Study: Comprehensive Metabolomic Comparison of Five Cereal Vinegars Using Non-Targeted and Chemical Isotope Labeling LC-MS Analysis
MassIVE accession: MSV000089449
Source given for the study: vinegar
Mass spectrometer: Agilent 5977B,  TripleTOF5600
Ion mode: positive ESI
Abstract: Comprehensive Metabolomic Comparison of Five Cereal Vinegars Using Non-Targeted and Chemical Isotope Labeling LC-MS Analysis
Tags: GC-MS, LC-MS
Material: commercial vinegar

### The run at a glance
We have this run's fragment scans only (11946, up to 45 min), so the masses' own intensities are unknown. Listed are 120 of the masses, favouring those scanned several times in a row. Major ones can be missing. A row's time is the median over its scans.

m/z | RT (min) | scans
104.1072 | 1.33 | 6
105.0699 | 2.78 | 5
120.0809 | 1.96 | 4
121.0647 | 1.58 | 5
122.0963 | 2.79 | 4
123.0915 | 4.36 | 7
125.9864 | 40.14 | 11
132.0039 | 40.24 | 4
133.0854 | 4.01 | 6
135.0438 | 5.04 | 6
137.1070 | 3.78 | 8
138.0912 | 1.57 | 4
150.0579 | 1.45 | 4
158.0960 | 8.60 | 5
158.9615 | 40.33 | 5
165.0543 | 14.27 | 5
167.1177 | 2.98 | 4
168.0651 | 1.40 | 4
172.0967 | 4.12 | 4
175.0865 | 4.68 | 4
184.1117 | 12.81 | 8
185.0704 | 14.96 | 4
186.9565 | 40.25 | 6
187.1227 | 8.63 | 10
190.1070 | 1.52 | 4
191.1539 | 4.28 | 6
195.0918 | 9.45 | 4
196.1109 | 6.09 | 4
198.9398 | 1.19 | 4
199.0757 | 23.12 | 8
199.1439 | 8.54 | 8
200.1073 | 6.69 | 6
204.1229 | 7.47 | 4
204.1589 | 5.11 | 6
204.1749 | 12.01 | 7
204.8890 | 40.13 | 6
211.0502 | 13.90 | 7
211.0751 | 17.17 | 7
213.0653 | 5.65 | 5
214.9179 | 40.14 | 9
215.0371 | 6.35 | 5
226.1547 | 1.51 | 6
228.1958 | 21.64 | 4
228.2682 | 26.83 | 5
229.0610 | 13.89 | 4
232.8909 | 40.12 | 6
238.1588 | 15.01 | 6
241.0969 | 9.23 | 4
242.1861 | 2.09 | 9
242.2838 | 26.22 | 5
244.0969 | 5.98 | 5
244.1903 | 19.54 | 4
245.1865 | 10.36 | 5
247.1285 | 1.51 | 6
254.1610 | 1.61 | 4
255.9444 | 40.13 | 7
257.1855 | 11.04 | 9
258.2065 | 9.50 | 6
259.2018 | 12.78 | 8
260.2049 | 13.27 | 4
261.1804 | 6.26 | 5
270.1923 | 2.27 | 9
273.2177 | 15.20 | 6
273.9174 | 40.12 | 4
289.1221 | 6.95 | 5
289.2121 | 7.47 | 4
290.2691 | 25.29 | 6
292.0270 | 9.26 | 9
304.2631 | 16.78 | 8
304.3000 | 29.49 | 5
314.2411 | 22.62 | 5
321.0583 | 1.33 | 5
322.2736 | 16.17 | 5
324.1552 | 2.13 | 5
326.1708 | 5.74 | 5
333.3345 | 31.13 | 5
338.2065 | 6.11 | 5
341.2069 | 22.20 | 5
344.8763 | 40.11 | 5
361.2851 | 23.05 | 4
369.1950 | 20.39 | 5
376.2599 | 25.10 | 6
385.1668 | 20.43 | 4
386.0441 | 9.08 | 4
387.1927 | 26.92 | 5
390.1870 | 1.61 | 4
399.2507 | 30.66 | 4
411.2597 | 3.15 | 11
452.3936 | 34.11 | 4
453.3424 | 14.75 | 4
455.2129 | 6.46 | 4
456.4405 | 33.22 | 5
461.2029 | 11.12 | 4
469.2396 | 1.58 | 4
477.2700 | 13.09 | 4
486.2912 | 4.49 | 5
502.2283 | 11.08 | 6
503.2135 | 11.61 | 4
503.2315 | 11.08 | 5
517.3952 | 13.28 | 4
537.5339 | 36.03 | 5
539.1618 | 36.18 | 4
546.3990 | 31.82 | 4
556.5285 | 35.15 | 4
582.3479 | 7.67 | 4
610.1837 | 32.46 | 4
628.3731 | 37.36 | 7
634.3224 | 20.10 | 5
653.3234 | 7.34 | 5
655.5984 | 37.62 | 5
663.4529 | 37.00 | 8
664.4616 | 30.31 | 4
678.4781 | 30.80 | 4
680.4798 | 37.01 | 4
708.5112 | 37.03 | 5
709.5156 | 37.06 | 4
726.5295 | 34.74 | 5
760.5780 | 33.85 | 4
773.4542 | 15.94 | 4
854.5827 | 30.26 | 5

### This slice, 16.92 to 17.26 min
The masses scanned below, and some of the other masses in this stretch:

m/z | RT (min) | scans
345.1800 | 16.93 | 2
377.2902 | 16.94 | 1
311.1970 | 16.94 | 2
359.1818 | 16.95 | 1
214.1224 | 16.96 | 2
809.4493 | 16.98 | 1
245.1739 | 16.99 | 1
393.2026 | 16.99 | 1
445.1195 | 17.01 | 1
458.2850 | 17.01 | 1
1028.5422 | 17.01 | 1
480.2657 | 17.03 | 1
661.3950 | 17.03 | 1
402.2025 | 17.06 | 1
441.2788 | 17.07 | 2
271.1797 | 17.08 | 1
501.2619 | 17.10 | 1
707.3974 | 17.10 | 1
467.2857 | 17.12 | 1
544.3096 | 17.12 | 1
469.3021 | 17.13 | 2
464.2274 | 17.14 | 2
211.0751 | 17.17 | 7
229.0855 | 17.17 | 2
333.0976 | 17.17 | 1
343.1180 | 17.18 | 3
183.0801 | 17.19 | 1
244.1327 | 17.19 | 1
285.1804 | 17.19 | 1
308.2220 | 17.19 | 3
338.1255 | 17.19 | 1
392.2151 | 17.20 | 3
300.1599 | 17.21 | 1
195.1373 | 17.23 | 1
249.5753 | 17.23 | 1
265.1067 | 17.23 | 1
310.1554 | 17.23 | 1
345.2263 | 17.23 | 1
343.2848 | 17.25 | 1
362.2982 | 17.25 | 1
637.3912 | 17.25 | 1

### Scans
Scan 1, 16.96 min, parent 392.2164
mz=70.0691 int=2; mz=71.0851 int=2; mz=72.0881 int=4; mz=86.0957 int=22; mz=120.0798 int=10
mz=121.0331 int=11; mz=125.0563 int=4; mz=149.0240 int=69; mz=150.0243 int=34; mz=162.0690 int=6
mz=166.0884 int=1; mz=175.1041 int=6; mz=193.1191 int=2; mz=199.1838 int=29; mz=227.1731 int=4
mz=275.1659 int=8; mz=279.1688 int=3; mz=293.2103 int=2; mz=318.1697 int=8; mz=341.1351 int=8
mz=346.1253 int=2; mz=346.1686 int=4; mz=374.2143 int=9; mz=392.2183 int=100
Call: Ion formula probably C18H31N3NaO5+. Another ion of the same compound would help confirm this.
Annotated peaks:
- 86.0957 C5H12N+
- 125.0563 C2H9N2O4+
- 149.0240 C8H5O3+
- 227.1731 C10H24N2NaO2+ (loss of C8H7NO3)
- 275.1659 C17H23O3+
- 279.1688 C13H24N2NaO3+ (loss of C5H7NO2)
- 392.2183 precursor

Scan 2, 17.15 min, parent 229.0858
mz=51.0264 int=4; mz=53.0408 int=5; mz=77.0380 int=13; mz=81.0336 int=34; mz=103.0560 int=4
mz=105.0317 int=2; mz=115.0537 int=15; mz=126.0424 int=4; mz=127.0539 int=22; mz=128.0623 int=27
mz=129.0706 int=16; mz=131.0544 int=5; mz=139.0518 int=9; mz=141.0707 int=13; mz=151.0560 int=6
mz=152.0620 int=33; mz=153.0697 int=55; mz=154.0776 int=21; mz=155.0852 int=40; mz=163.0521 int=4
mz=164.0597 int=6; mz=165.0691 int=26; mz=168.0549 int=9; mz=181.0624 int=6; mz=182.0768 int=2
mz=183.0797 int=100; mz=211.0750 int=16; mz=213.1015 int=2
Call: C14H13O3+; most likely C14H12O3 as [M+H]+. No structure assigned.
Annotated peaks:
- 77.0380 C6H5+ (loss of C8H8O3)
- 81.0336 C5H5O+ (loss of C9H8O2)
- 115.0537 C9H7+ (loss of C5H6O3)
- 127.0539 C10H7+ (loss of C4H6O3)
- 128.0623 C10H8+•
- 129.0706 C10H9+ (loss of C4H4O3)
- 141.0707 C11H9+ (loss of C3H4O3)
- 152.0620 C12H8+•
- 153.0697 C12H9+ (loss of C2H4O3)
- 154.0776 C12H10+•
- 155.0852 C12H11+ (loss of C2H2O3)
- 183.0797 C13H11O+ (loss of CH2O2)
- 211.0750 C14H11O2+ (loss of H2O)

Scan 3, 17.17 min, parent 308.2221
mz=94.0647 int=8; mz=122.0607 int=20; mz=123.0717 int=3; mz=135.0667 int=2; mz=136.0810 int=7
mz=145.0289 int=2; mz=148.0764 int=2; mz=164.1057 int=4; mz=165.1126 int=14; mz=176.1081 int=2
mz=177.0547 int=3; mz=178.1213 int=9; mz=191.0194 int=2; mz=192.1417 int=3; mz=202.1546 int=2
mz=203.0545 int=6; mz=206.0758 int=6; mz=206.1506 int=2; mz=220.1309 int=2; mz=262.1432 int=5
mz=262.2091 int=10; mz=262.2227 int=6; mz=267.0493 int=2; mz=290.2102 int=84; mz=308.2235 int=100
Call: C18H30NO3+; most likely C18H29NO3 as [M+H]+. No structure assigned.
Annotated peaks:
- 94.0647 C6H8N+
- 122.0607 C7H8NO+ (loss of C11H22O2)
- 290.2102 C18H28NO2+ (loss of H2O)
- 308.2235 precursor
Candidates for C18H29NO3 [M+H]+, with the chance of each:
- O=C(O)CC1(CN2CC3(CCCCC3)CC2=O)CCCCC1 9%
- 1-hydroxy-12-(5-hydroxy-6-methylpyridin-2-yl)dodecan-6-one, Cc1nc(CCCCCCC(=O)CCCCCO)ccc1O 6%
- other 85%

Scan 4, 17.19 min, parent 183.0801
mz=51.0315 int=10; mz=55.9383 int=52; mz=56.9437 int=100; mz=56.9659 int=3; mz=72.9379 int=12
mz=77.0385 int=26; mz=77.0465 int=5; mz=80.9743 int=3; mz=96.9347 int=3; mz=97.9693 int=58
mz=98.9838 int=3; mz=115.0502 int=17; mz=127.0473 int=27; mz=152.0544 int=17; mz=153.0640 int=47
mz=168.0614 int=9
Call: Ion formula C13H11O+; adduct and structure open. May be an in-source fragment. Much of the strong signal is not assigned to this ion.

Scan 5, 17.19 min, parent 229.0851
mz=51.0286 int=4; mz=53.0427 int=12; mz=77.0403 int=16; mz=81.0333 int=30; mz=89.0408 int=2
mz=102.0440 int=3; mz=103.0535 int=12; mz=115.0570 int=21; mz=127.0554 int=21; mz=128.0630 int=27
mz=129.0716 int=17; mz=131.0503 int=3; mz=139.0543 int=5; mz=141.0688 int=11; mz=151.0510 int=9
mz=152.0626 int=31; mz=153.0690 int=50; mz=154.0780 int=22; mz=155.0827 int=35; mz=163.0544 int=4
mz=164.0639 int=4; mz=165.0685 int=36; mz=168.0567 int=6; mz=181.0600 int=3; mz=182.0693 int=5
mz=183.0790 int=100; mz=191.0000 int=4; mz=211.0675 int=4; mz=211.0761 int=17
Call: Ion formula C14H13O3+; adduct and structure open. Another ion of the same compound would help confirm this.

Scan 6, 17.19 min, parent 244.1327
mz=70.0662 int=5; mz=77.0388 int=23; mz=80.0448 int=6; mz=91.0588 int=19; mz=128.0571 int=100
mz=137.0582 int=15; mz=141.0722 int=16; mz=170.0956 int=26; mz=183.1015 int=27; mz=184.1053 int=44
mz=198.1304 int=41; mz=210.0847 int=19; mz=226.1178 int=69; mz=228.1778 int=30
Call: Ion formula probably C15H18NO2+. Much of the strong signal is not assigned to this ion.

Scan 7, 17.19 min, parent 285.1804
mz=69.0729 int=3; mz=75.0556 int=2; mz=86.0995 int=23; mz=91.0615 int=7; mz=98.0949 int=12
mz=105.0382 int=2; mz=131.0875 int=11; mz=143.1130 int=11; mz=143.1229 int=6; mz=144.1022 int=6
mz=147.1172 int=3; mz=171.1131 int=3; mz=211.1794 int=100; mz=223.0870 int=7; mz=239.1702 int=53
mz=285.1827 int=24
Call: Ion formula probably C14H25N2O4+. A better scan would help confirm this.

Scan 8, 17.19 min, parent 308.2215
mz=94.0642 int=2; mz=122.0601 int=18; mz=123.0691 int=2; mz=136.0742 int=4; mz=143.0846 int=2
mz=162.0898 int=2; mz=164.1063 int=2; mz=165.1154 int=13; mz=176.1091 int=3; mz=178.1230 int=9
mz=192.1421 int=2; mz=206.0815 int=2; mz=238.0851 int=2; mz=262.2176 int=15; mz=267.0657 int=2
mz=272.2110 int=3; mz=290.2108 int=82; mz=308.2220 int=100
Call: C18H30NO3+; most likely C18H29NO3 as [M+H]+. No structure assigned. Class: Pyridines and derivatives.
Annotated peaks:
- 122.0601 C7H8NO+ (loss of C11H22O2)
- 165.1154 C10H15NO+•
- 178.1230 C11H16NO+ (loss of C7H14O2)
- 262.2176 C17H28NO+ (loss of CH2O2)
- 290.2108 C18H28NO2+ (loss of H2O)
- 308.2220 precursor
Candidates for C18H29NO3 [M+H]+, with the chance of each:
- 1-hydroxy-12-(5-hydroxy-6-methylpyridin-2-yl)dodecan-6-one, Cc1nc(CCCCCCC(=O)CCCCCO)ccc1O 7%
- CCCCCc1nc(CCCCCCCC(=O)O)ccc1O (in silico) 6%
- other 87%

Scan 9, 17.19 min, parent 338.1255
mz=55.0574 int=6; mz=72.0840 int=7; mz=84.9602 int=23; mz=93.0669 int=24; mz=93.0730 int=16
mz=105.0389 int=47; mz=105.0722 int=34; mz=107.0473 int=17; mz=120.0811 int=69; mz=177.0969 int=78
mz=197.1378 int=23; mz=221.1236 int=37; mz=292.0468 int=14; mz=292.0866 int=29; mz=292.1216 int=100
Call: Losses from the precursor: CH2O2 to 292.1216. Small ions: 120.0811 C8H10N+.

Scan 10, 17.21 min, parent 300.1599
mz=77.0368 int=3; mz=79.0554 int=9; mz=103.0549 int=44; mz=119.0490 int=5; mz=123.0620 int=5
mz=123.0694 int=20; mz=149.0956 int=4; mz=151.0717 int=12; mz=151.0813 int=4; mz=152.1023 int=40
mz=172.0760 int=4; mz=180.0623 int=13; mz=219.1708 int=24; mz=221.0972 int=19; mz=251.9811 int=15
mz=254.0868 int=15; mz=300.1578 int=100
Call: Small ions: 103.0549 C8H7+, 79.0554 C6H7+.

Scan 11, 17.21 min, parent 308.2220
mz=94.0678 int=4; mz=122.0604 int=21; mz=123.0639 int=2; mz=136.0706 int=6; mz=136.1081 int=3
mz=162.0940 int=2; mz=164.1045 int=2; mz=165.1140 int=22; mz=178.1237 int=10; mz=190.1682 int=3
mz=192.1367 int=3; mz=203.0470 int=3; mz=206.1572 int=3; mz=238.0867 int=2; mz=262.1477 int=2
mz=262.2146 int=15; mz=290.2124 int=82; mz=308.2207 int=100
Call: C18H30NO3+; most likely C18H29NO3 as [M+H]+. No structure assigned.
Annotated peaks:
- 122.0604 C7H8NO+ (loss of C11H22O2)
- 165.1140 C10H15NO+•
- 178.1237 C11H16NO+ (loss of C7H14O2)
- 290.2124 C18H28NO2+ (loss of H2O)
- 308.2207 precursor
Candidates for C18H29NO3 [M+H]+, with the chance of each:
- O=C(O)CC1(CN2CC3(CCCCC3)CC2=O)CCCCC1 32%
- 1-hydroxy-12-(5-hydroxy-6-methylpyridin-2-yl)dodecan-6-one, Cc1nc(CCCCCCC(=O)CCCCCO)ccc1O 16%
- other 52%

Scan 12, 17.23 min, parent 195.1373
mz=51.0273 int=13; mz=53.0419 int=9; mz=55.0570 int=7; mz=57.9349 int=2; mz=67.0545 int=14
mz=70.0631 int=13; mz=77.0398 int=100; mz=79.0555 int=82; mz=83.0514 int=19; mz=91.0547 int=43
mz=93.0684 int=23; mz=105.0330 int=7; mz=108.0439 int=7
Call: Small ions: 91.0547 C7H7+, 79.0555 C6H7+, 77.0398 C6H5+, 67.0545 C5H7+.

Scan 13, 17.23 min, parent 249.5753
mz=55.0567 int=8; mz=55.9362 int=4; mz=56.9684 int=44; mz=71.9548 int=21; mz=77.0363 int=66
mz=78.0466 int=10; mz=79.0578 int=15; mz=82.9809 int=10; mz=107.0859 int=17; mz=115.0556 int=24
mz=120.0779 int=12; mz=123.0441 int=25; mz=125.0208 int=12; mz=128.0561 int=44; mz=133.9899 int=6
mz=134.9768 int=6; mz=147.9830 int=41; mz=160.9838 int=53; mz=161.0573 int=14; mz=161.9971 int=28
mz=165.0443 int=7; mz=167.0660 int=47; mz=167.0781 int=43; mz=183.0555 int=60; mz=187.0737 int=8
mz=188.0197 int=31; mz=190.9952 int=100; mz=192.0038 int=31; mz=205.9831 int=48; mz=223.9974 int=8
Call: No confident match or formula.

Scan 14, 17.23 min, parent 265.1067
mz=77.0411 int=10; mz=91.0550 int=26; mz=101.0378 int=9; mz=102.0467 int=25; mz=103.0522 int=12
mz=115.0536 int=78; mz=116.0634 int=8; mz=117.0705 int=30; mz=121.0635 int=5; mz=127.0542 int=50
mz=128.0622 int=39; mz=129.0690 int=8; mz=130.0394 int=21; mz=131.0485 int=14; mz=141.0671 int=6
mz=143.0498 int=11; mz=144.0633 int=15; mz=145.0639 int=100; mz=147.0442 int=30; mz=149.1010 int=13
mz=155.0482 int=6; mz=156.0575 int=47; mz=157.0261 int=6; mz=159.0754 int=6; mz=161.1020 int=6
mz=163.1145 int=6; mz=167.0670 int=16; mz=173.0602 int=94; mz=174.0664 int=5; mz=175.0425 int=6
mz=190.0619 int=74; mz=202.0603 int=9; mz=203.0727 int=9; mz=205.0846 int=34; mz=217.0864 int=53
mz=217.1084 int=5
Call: C14H17O5+; most likely C14H16O5 as [M+H]+. No structure assigned.
Annotated peaks:
- 91.0550 C7H7+ (loss of C7H10O5)
- 101.0378 C8H5+ (loss of C6H12O5)
- 102.0467 C8H6+•
- 115.0536 C9H7+ (loss of C5H10O5)
- 117.0705 C9H9+ (loss of C5H8O5)
- 127.0542 C10H7+ (loss of C4H10O5)
- 128.0622 C10H8+•
- 131.0485 C9H7O+ (loss of C5H10O4)
- 143.0498 C10H7O+ (loss of C4H10O4)
- 147.0442 C9H7O2+ (loss of C5H10O3)
- 156.0575 C11H8O+•
- 173.0602 C11H9O2+ (loss of C3H8O3)
- 190.0619 C11H10O3+•
- 217.0864 C13H13O3+ (loss of CH4O2)

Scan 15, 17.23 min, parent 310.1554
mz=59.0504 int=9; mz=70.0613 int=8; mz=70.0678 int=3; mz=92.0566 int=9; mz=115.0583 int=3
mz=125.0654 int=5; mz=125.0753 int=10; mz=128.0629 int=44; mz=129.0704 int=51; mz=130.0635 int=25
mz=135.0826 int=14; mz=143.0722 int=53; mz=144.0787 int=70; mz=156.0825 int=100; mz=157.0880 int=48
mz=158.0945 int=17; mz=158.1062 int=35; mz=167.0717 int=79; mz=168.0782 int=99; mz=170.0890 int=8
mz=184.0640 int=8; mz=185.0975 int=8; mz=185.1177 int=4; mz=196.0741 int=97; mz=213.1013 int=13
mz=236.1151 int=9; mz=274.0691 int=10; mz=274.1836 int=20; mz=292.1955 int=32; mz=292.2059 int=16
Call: Small ions: 129.0704 C10H9+, 59.0504 C3H7O+.

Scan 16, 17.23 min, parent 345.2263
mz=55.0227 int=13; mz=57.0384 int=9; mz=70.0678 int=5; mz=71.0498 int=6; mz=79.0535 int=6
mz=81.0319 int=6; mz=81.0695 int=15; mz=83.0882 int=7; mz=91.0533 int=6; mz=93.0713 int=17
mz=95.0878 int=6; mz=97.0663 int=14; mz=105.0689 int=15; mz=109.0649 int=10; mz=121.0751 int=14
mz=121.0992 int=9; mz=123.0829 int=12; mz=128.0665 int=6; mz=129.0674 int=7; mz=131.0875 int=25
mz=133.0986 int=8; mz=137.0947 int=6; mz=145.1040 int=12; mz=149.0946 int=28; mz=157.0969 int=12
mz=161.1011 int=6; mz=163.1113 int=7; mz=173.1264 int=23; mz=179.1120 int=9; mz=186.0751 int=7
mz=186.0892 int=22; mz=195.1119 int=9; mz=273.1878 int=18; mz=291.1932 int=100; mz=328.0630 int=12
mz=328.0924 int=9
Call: Small ions: 81.0695 C6H9+, 71.0498 C4H7O+.

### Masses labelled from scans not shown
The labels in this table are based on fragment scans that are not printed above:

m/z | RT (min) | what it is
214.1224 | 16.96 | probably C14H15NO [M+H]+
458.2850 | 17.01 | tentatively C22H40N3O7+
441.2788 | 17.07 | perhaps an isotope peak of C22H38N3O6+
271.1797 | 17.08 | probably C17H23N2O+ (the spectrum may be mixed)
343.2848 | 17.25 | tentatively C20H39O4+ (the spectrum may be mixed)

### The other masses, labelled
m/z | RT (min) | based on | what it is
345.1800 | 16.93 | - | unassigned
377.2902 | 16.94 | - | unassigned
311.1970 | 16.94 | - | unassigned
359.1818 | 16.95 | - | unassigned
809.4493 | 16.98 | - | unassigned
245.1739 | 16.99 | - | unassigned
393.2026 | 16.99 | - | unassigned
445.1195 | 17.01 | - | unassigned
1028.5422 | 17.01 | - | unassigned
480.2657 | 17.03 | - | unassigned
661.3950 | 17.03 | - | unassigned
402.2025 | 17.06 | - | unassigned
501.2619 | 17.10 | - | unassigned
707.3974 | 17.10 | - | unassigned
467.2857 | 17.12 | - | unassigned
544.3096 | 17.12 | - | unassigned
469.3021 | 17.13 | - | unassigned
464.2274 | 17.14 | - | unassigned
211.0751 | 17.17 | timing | probably [M+H-H2O]+ of the molecule that gives 229.0855 (C14H12O3)
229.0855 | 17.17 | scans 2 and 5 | probably C14H12O3 [M+H]+
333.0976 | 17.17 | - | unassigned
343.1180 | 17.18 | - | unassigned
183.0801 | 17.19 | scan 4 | probably C13H11O+ (the spectrum may be mixed)
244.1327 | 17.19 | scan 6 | tentatively C15H18NO2+ (the spectrum may be mixed)
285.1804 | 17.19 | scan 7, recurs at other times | tentatively C14H25N2O4+ (perhaps background, or a peak's tail)
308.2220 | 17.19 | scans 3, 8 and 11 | probably C18H29NO3 [M+H]+
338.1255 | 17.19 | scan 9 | unassigned
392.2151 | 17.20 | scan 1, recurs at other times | tentatively C18H31N3NaO5+ (perhaps background, or a peak's tail)
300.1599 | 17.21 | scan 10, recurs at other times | unassigned (perhaps background, or a peak's tail)
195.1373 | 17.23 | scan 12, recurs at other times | unassigned (perhaps background, or a peak's tail)
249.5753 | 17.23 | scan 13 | unassigned
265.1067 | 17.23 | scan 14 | probably C14H16O5 [M+H]+
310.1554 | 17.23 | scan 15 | unassigned
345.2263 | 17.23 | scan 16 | unassigned
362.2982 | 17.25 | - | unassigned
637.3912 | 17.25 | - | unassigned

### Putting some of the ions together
- At 17.17 min, 2 masses probably come from one molecule, C14H12O3: 229.0855 [M+H]+ and 211.0751 [M+H-H2O]+.